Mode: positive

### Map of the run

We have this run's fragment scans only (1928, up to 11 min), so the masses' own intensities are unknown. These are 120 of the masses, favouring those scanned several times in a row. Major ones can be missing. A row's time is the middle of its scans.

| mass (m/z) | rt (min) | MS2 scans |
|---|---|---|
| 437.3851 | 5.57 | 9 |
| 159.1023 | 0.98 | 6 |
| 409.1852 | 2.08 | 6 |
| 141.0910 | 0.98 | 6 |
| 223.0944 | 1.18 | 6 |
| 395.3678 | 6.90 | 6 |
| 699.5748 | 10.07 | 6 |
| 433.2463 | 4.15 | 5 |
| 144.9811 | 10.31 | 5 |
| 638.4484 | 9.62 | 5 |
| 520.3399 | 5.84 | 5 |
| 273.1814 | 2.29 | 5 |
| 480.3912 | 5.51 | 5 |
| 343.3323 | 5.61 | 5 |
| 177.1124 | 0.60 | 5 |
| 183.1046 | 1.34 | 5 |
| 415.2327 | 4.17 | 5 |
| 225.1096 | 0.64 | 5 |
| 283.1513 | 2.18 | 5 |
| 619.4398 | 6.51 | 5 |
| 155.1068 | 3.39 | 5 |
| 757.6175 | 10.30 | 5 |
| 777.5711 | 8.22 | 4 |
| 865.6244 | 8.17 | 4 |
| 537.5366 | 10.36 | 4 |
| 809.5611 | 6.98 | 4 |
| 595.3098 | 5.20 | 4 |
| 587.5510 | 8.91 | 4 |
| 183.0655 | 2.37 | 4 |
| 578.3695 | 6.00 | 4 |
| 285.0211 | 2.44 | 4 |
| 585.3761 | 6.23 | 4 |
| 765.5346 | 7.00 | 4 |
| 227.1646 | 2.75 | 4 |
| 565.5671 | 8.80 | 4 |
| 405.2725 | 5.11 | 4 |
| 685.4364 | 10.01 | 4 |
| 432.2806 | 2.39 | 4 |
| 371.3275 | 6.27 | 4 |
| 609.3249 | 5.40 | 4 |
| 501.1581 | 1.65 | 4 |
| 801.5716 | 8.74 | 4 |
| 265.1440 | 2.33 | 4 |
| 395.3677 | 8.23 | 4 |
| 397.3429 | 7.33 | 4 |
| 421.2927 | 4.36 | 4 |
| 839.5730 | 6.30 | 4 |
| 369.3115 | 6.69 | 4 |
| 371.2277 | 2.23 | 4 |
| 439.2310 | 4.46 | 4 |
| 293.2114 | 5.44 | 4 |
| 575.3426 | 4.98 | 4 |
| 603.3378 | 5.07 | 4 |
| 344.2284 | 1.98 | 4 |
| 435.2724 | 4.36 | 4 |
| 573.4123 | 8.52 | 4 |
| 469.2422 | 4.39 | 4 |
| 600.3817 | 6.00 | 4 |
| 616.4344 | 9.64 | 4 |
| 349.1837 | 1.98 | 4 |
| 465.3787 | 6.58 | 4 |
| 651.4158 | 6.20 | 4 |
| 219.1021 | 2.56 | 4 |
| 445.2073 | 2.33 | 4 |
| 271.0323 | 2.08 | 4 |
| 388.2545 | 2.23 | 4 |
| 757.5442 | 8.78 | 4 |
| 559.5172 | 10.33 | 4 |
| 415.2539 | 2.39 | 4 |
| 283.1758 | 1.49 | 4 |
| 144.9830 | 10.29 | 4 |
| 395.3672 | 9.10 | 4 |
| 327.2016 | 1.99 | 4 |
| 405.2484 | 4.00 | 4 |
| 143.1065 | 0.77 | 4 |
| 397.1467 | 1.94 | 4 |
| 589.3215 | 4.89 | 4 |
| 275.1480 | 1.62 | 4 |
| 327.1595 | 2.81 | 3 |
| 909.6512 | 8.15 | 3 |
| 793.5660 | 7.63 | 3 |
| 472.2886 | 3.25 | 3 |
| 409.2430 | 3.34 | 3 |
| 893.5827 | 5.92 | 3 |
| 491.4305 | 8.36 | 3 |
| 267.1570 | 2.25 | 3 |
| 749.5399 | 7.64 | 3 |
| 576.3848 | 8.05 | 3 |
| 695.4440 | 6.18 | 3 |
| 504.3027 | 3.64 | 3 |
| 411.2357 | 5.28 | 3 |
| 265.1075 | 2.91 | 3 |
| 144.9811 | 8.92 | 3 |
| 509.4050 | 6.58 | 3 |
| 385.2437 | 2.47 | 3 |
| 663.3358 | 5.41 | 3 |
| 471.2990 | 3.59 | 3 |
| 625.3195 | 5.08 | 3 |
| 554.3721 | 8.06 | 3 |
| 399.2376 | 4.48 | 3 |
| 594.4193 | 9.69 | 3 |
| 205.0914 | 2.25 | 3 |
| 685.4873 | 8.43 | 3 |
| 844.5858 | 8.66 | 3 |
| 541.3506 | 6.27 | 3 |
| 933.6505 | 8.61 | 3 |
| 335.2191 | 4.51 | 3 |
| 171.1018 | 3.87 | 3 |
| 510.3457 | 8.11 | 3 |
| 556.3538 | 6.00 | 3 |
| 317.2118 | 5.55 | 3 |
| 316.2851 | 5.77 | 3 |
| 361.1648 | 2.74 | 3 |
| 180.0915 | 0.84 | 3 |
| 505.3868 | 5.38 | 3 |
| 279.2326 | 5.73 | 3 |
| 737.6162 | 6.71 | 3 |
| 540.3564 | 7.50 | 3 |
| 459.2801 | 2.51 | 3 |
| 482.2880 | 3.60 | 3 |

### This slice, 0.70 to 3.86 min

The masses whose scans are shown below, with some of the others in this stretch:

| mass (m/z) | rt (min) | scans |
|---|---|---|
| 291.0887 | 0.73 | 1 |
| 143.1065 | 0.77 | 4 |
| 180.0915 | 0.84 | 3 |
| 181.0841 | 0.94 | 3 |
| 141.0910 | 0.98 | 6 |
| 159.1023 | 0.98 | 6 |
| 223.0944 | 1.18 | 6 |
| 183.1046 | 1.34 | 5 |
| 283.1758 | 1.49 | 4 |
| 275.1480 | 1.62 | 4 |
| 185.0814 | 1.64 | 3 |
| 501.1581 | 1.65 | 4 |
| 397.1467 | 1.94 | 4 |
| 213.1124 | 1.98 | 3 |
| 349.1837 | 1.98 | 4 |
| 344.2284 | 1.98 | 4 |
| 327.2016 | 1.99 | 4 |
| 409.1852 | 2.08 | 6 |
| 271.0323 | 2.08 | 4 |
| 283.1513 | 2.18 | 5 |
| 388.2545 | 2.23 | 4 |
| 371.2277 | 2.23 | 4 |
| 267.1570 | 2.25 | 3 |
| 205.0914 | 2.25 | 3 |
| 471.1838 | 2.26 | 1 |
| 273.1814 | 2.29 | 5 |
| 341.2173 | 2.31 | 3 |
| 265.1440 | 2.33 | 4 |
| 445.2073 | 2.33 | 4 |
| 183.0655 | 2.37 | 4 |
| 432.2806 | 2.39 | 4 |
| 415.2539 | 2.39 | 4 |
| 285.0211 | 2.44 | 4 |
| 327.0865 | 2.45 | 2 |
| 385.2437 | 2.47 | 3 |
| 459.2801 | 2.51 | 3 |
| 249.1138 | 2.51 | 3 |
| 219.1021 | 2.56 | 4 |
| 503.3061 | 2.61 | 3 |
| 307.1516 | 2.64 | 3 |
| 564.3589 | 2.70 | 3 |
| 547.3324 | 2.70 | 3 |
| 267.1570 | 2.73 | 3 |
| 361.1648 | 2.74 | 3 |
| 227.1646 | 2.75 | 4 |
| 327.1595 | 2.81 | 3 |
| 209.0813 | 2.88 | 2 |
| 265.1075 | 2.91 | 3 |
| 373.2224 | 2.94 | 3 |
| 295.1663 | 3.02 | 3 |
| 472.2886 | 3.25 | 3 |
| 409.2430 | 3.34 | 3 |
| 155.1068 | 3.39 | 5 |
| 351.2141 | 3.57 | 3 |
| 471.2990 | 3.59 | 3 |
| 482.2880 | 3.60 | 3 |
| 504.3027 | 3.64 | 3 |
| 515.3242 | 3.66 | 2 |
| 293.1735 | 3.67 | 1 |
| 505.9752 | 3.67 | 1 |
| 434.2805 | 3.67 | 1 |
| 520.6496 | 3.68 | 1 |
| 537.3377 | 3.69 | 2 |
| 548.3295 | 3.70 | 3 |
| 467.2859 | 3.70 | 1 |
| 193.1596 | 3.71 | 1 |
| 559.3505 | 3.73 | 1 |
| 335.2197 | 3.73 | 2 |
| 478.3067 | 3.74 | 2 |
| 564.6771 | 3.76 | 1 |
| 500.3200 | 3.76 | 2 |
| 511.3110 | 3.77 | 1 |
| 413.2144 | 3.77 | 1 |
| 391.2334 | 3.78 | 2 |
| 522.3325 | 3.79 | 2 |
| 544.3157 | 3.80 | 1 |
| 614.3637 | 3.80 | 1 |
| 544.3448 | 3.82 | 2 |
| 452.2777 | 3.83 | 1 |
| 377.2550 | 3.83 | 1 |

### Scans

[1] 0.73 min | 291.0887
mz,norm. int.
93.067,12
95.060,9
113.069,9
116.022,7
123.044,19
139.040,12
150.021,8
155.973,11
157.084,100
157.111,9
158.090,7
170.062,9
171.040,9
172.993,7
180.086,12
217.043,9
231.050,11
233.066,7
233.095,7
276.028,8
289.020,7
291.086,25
By mass alone: 139.040 C7H7O3+, 95.060 C5H7N2+.

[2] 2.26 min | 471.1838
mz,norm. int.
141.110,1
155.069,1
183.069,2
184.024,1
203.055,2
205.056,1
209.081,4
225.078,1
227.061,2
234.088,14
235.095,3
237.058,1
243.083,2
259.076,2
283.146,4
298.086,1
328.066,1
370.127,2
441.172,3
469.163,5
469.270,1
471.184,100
C20H32NaO11+; most likely C20H32O11 as [M+Na]+. No structure assigned. Another ion of the same compound would help confirm this.
Annotated peaks:
471.184 precursor
441.172 C19H30NaO10+ (CH2O lost)
370.127 C17H22O9+•
259.076 C18H11O2+
243.083 C9H16NaO6+
237.058 C6H14NaO8+
235.095 C11H16NaO4+
234.088 C13H14O4+•
209.081 C11H13O4+
203.055 C8H11O6+

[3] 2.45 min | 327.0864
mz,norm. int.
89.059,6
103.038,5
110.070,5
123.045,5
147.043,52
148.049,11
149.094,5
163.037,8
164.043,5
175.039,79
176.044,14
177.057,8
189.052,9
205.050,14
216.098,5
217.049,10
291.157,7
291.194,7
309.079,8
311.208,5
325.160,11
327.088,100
Ion formula C18H15O6+; adduct and structure open.
Annotated peaks:
327.088 precursor
217.049 C12H9O4+ (C6H6O2 lost)
205.050 C11H9O4+ (C7H6O2 lost)
175.039 C10H7O3+ (C8H8O3 lost)
147.043 C9H7O2+ (C9H8O4 lost)
103.038 C4H7O3+

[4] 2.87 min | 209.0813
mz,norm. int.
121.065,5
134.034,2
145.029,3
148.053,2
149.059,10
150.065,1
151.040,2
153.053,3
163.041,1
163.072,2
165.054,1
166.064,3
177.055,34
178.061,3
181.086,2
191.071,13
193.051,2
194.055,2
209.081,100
Level 3: C11H12O4 | [M+H]+ | Sinapaldehyde or isomer | C(=CC=O)c1cc(OC)c(O)c(OC)c1.
Annotated peaks:
209.081 precursor
191.071 C11H11O3+ (H2O lost)
181.086 C10H13O3+ (CO lost)
177.055 C10H9O3+ (CH4O lost)
149.059 C9H9O2+ (C2H4O2 lost)
145.029 C9H5O2+
121.065 C8H9O+ (C3H4O3 lost)

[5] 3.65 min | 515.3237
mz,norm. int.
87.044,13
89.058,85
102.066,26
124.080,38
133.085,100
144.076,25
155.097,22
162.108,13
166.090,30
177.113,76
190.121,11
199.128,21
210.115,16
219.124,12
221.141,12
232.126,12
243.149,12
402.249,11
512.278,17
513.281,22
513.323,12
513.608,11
By mass alone: 144.076 C5H10N3O2+, 102.066 C3H8N3O+, 87.044 C4H7O2+.

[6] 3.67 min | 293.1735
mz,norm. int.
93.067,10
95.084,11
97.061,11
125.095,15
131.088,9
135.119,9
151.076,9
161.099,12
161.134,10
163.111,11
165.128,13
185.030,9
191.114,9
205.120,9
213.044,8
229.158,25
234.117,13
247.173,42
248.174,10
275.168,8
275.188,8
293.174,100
Ion formula C17H25O4+; adduct and structure open. This scan alone may not settle the call.

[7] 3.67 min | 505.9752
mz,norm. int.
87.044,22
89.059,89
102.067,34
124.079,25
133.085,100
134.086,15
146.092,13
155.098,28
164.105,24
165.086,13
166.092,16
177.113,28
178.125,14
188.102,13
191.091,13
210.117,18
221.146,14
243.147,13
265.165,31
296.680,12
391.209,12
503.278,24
By mass alone: 146.092 C5H12N3O2+, 87.044 C4H7O2+.

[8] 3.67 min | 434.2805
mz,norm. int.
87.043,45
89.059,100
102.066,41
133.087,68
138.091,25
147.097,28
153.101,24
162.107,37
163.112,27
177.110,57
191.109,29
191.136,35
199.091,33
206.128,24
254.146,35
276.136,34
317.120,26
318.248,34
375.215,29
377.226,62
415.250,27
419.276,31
Tentative composition C27H36N3O2+.

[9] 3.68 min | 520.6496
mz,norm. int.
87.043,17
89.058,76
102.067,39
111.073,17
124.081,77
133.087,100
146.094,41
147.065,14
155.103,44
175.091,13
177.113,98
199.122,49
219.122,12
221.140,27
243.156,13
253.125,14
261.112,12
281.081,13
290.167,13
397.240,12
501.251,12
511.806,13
By mass alone: 133.087 C6H13O3+. Commonly read as 133.087 (polyethylene glycol unit), though other structures fit.

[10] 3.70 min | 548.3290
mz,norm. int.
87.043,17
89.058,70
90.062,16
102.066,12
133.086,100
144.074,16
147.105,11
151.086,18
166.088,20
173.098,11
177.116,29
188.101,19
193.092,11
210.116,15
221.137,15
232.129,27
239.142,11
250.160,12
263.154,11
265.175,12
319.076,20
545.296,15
Tentative composition C23H50NO13+. The call may need more than this one scan.

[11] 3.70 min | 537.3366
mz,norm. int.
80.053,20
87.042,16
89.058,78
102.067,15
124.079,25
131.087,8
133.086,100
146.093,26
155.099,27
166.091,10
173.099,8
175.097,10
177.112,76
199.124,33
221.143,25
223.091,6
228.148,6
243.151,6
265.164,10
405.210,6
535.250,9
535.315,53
Tentative composition C27H54O6PS+. This scan alone may not settle the call.

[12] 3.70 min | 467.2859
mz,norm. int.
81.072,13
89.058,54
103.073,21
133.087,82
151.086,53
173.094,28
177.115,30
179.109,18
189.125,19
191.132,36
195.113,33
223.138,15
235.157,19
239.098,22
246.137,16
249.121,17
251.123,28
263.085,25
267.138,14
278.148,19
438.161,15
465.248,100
Tentative composition C22H43O10+. This scan alone may not settle the call. Some main peaks are unassigned, so the spectrum may be mixed.

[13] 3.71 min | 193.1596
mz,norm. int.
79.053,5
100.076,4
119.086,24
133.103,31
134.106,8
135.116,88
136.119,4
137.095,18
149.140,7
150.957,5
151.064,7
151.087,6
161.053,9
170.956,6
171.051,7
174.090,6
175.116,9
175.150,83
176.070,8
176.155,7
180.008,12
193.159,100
Tentative composition C13H21O+. This scan alone may not settle the call.

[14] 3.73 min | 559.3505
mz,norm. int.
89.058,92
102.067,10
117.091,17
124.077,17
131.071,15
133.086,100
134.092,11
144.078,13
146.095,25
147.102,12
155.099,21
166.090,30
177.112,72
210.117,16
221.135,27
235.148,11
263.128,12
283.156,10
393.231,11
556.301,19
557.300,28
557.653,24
Tentative composition C29H51O10+. This scan alone may not settle the call.

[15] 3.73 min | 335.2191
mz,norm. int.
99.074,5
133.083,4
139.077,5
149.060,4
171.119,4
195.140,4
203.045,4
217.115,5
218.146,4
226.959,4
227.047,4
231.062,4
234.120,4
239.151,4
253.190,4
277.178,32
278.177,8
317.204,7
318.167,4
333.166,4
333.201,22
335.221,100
Tentative composition C18H32NaO4+.

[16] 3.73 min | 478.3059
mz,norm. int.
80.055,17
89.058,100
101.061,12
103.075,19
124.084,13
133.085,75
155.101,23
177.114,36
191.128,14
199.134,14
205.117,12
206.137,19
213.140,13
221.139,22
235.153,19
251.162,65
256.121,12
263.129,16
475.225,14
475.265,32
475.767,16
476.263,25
By mass alone: 103.075 C5H11O2+.

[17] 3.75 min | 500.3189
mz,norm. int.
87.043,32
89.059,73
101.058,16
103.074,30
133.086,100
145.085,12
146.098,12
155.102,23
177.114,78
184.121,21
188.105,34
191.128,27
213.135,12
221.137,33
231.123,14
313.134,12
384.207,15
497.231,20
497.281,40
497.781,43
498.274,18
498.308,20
Tentative composition C26H46NO8+. This scan alone may not settle the call.

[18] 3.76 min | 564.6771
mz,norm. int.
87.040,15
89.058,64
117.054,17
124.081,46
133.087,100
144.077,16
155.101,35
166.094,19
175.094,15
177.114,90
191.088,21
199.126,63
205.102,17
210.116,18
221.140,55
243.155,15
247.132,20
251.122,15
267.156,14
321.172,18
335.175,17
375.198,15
By mass alone: 117.054 C5H9O3+.

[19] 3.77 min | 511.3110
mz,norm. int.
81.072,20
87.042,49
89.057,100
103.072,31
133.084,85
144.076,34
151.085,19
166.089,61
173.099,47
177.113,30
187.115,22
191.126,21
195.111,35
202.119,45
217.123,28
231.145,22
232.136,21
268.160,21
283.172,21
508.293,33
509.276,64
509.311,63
Tentative composition C24H47O11+. This scan alone may not settle the call. Some main peaks are unassigned, so the spectrum may be mixed.

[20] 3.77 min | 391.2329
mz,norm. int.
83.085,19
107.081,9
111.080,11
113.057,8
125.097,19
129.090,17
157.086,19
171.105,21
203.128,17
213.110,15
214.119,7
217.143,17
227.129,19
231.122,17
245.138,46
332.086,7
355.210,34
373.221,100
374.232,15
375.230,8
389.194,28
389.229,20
Tentative composition C19H35O8+.
Annotated peaks:
373.221 C19H33O7+ (H2O lost)
355.210 C19H31O6+ (2 H2O lost)
245.138 C12H21O5+ (C7H14O3 lost)
231.122 C11H19O5+ (C8H16O3 lost)
217.143 C11H21O4+ (C8H14O4 lost)
203.128 C10H19O4+ (C9H16O4 lost)
157.086 C8H13O3+
125.097 C8H13O+
111.080 C7H11O+
83.085 C6H11+

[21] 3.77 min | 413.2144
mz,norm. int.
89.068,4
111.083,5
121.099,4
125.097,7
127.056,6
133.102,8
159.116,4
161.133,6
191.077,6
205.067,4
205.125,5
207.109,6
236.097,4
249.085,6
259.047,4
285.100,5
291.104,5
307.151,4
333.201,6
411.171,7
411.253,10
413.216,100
Ion formula C19H34NaO8+; adduct and structure open. Another ion of the same compound would help confirm this.

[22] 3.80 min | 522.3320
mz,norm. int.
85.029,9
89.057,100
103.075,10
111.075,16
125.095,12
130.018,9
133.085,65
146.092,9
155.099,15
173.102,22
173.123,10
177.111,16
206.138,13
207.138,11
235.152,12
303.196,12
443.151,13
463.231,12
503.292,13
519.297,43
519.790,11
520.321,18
By mass alone: 103.075 C5H11O2+, 85.029 C4H5O2+.

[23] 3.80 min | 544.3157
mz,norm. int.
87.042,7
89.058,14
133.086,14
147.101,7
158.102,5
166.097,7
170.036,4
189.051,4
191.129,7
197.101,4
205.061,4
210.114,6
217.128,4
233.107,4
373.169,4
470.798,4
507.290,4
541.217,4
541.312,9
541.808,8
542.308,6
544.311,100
By mass alone: 133.086 C6H13O3+. Commonly read as 133.086 (polyethylene glycol unit), though other structures fit.

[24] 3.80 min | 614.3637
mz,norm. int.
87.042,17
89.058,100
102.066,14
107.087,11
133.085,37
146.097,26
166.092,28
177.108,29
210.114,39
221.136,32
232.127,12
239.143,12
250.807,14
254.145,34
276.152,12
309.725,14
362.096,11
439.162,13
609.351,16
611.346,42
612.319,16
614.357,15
By mass alone: 146.097 C10H12N+, 102.066 C3H8N3O+.

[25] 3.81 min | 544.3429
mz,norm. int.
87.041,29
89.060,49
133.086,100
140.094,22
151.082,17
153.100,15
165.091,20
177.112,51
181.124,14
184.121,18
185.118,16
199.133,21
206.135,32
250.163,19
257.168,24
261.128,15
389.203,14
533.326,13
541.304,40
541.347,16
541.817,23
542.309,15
By mass alone: 133.086 C6H13O3+, 89.060 C4H9O2+. Commonly read as 133.086 (polyethylene glycol unit), 89.060 (polyethylene glycol unit), though other structures fit.

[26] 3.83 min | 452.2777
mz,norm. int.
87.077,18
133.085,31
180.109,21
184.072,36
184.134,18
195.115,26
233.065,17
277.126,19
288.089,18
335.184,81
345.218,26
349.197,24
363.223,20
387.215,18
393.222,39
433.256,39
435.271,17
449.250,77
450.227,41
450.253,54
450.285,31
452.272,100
Unknown.

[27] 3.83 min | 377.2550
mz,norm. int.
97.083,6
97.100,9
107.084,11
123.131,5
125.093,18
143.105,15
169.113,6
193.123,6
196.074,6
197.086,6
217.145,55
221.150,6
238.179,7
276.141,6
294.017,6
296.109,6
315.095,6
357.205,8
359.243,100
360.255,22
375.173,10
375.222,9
Tentative composition C19H37O7+. This scan alone may not settle the call.

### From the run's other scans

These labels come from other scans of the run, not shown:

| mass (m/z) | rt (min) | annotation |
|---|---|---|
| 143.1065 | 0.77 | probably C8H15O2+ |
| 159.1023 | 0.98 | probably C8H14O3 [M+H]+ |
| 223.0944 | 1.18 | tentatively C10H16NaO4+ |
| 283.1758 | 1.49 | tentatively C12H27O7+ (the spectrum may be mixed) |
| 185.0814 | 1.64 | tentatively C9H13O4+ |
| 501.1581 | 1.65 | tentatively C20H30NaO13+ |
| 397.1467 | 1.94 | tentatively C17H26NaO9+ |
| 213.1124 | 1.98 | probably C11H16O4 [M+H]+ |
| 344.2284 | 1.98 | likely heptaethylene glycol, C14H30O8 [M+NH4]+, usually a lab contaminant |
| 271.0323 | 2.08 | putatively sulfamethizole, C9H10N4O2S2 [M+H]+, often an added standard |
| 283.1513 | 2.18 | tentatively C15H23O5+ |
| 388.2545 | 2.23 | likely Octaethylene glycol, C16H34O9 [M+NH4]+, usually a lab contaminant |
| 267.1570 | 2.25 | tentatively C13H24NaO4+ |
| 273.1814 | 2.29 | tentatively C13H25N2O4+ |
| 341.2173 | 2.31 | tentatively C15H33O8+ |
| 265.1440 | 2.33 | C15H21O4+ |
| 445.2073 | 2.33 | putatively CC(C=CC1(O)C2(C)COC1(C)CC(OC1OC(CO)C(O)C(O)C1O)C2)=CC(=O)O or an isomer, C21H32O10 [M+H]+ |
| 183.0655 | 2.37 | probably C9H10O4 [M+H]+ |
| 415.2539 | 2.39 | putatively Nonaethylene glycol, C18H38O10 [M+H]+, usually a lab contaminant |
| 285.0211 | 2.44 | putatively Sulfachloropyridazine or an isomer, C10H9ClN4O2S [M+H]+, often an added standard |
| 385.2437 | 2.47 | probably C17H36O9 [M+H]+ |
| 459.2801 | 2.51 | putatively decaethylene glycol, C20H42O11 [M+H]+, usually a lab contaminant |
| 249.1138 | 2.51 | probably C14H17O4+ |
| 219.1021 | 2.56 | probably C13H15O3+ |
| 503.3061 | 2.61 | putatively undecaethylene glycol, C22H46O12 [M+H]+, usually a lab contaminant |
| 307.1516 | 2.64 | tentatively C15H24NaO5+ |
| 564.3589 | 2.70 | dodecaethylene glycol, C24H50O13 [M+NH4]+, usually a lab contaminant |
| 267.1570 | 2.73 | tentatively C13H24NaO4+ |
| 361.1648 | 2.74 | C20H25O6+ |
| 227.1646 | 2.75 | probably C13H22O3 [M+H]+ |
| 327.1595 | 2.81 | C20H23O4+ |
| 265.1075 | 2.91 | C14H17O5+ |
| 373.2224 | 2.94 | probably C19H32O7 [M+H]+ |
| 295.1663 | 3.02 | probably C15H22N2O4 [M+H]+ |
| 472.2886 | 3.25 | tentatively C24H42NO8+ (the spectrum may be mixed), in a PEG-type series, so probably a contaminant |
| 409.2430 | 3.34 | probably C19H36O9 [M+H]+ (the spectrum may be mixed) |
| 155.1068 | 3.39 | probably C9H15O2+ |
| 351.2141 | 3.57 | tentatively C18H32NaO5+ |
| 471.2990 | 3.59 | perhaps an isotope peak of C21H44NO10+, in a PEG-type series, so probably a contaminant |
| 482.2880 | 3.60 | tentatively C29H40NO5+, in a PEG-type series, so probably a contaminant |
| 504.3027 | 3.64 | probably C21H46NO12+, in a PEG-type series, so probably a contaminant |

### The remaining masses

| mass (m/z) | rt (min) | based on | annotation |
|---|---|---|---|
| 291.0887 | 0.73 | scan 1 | unassigned |
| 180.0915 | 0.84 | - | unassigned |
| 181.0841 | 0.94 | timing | probably [M+Na]+ of the molecule that gives 159.1023 (C8H14O3) |
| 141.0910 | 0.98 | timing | probably [M+H-H2O]+ of the molecule that gives 159.1023 (C8H14O3) |
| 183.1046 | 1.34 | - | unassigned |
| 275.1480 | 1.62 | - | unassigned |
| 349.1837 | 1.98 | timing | probably [M+Na]+ of the molecule that gives 344.2284 (likely heptaethylene glycol), usually a lab contaminant |
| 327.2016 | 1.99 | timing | probably [M+H]+ of the molecule that gives 344.2284 (likely heptaethylene glycol), usually a lab contaminant |
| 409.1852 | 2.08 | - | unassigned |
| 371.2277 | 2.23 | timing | probably [M+H]+ of the molecule that gives 388.2545 (likely Octaethylene glycol), usually a lab contaminant |
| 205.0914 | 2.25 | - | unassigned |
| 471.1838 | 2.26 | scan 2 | probably C20H32O11 [M+Na]+ |
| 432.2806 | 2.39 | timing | probably [M+NH4]+ of the molecule that gives 415.2539 (putatively Nonaethylene glycol), usually a lab contaminant |
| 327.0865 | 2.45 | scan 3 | C18H15O6+ |
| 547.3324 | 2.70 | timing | probably [M+H]+ of the molecule that gives 564.3589 (dodecaethylene glycol), usually a lab contaminant |
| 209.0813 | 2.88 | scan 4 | tentatively Sinapaldehyde or an isomer, C11H12O4 [M+H]+ |
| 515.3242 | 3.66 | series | likely an ethoxylated polymer, in a series with steps of C2H4O |
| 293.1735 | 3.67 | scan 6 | probably C17H25O4+ |
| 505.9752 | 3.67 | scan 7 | unassigned |
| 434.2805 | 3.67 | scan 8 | tentatively C27H36N3O2+ |
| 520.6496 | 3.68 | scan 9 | unassigned |
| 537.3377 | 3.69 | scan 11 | tentatively C27H54O6PS+, in a PEG-type series, so probably a contaminant |
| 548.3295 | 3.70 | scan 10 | tentatively C23H50NO13+, in a PEG-type series, so probably a contaminant |
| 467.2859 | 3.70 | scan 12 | tentatively C22H43O10+ (the spectrum may be mixed) |
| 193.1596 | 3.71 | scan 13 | tentatively C13H21O+ |
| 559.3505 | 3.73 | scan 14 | tentatively C29H51O10+, in a PEG-type series, so probably a contaminant |
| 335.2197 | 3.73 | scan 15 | tentatively C18H32NaO4+ |
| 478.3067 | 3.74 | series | likely an ethoxylated polymer, in a series with steps of C2H4O |
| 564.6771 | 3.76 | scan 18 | unassigned |
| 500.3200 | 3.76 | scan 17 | tentatively C26H46NO8+, in a PEG-type series, so probably a contaminant |
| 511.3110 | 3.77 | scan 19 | tentatively C24H47O11+ (the spectrum may be mixed) |
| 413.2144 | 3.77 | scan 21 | probably C19H34NaO8+ |
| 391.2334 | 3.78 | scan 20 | tentatively C19H35O8+ |
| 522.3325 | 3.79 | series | likely an ethoxylated polymer, in a series with steps of C2H4O |
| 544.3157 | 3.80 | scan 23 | unassigned |
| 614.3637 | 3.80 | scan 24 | unassigned |
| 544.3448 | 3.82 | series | likely an ethoxylated polymer, in a series with steps of C2H4O |
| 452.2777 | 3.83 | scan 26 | unassigned |
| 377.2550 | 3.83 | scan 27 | tentatively C19H37O7+ |

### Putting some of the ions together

- At 0.98 min, 3 masses probably come from one molecule, C8H14O3: 159.1023 [M+H]+, 181.0841 [M+Na]+ and 141.0910 [M+H-H2O]+.
- At 1.98 min, 3 masses probably come from one molecule, likely heptaethylene glycol (C14H30O8), usually a lab contaminant: 344.2284 [M+NH4]+, 327.2016 [M+H]+ and 349.1837 [M+Na]+.
- At 2.23 min, 2 masses probably come from one molecule, likely Octaethylene glycol (C16H34O9), usually a lab contaminant: 388.2545 [M+NH4]+ and 371.2277 [M+H]+.
- At 2.39 min, 2 masses probably come from one molecule, putatively Nonaethylene glycol (C18H38O10), usually a lab contaminant: 415.2539 [M+H]+ and 432.2806 [M+NH4]+.
- At 2.70 min, 2 masses probably come from one molecule, dodecaethylene glycol (C24H50O13), usually a lab contaminant: 564.3589 [M+NH4]+ and 547.3324 [M+H]+.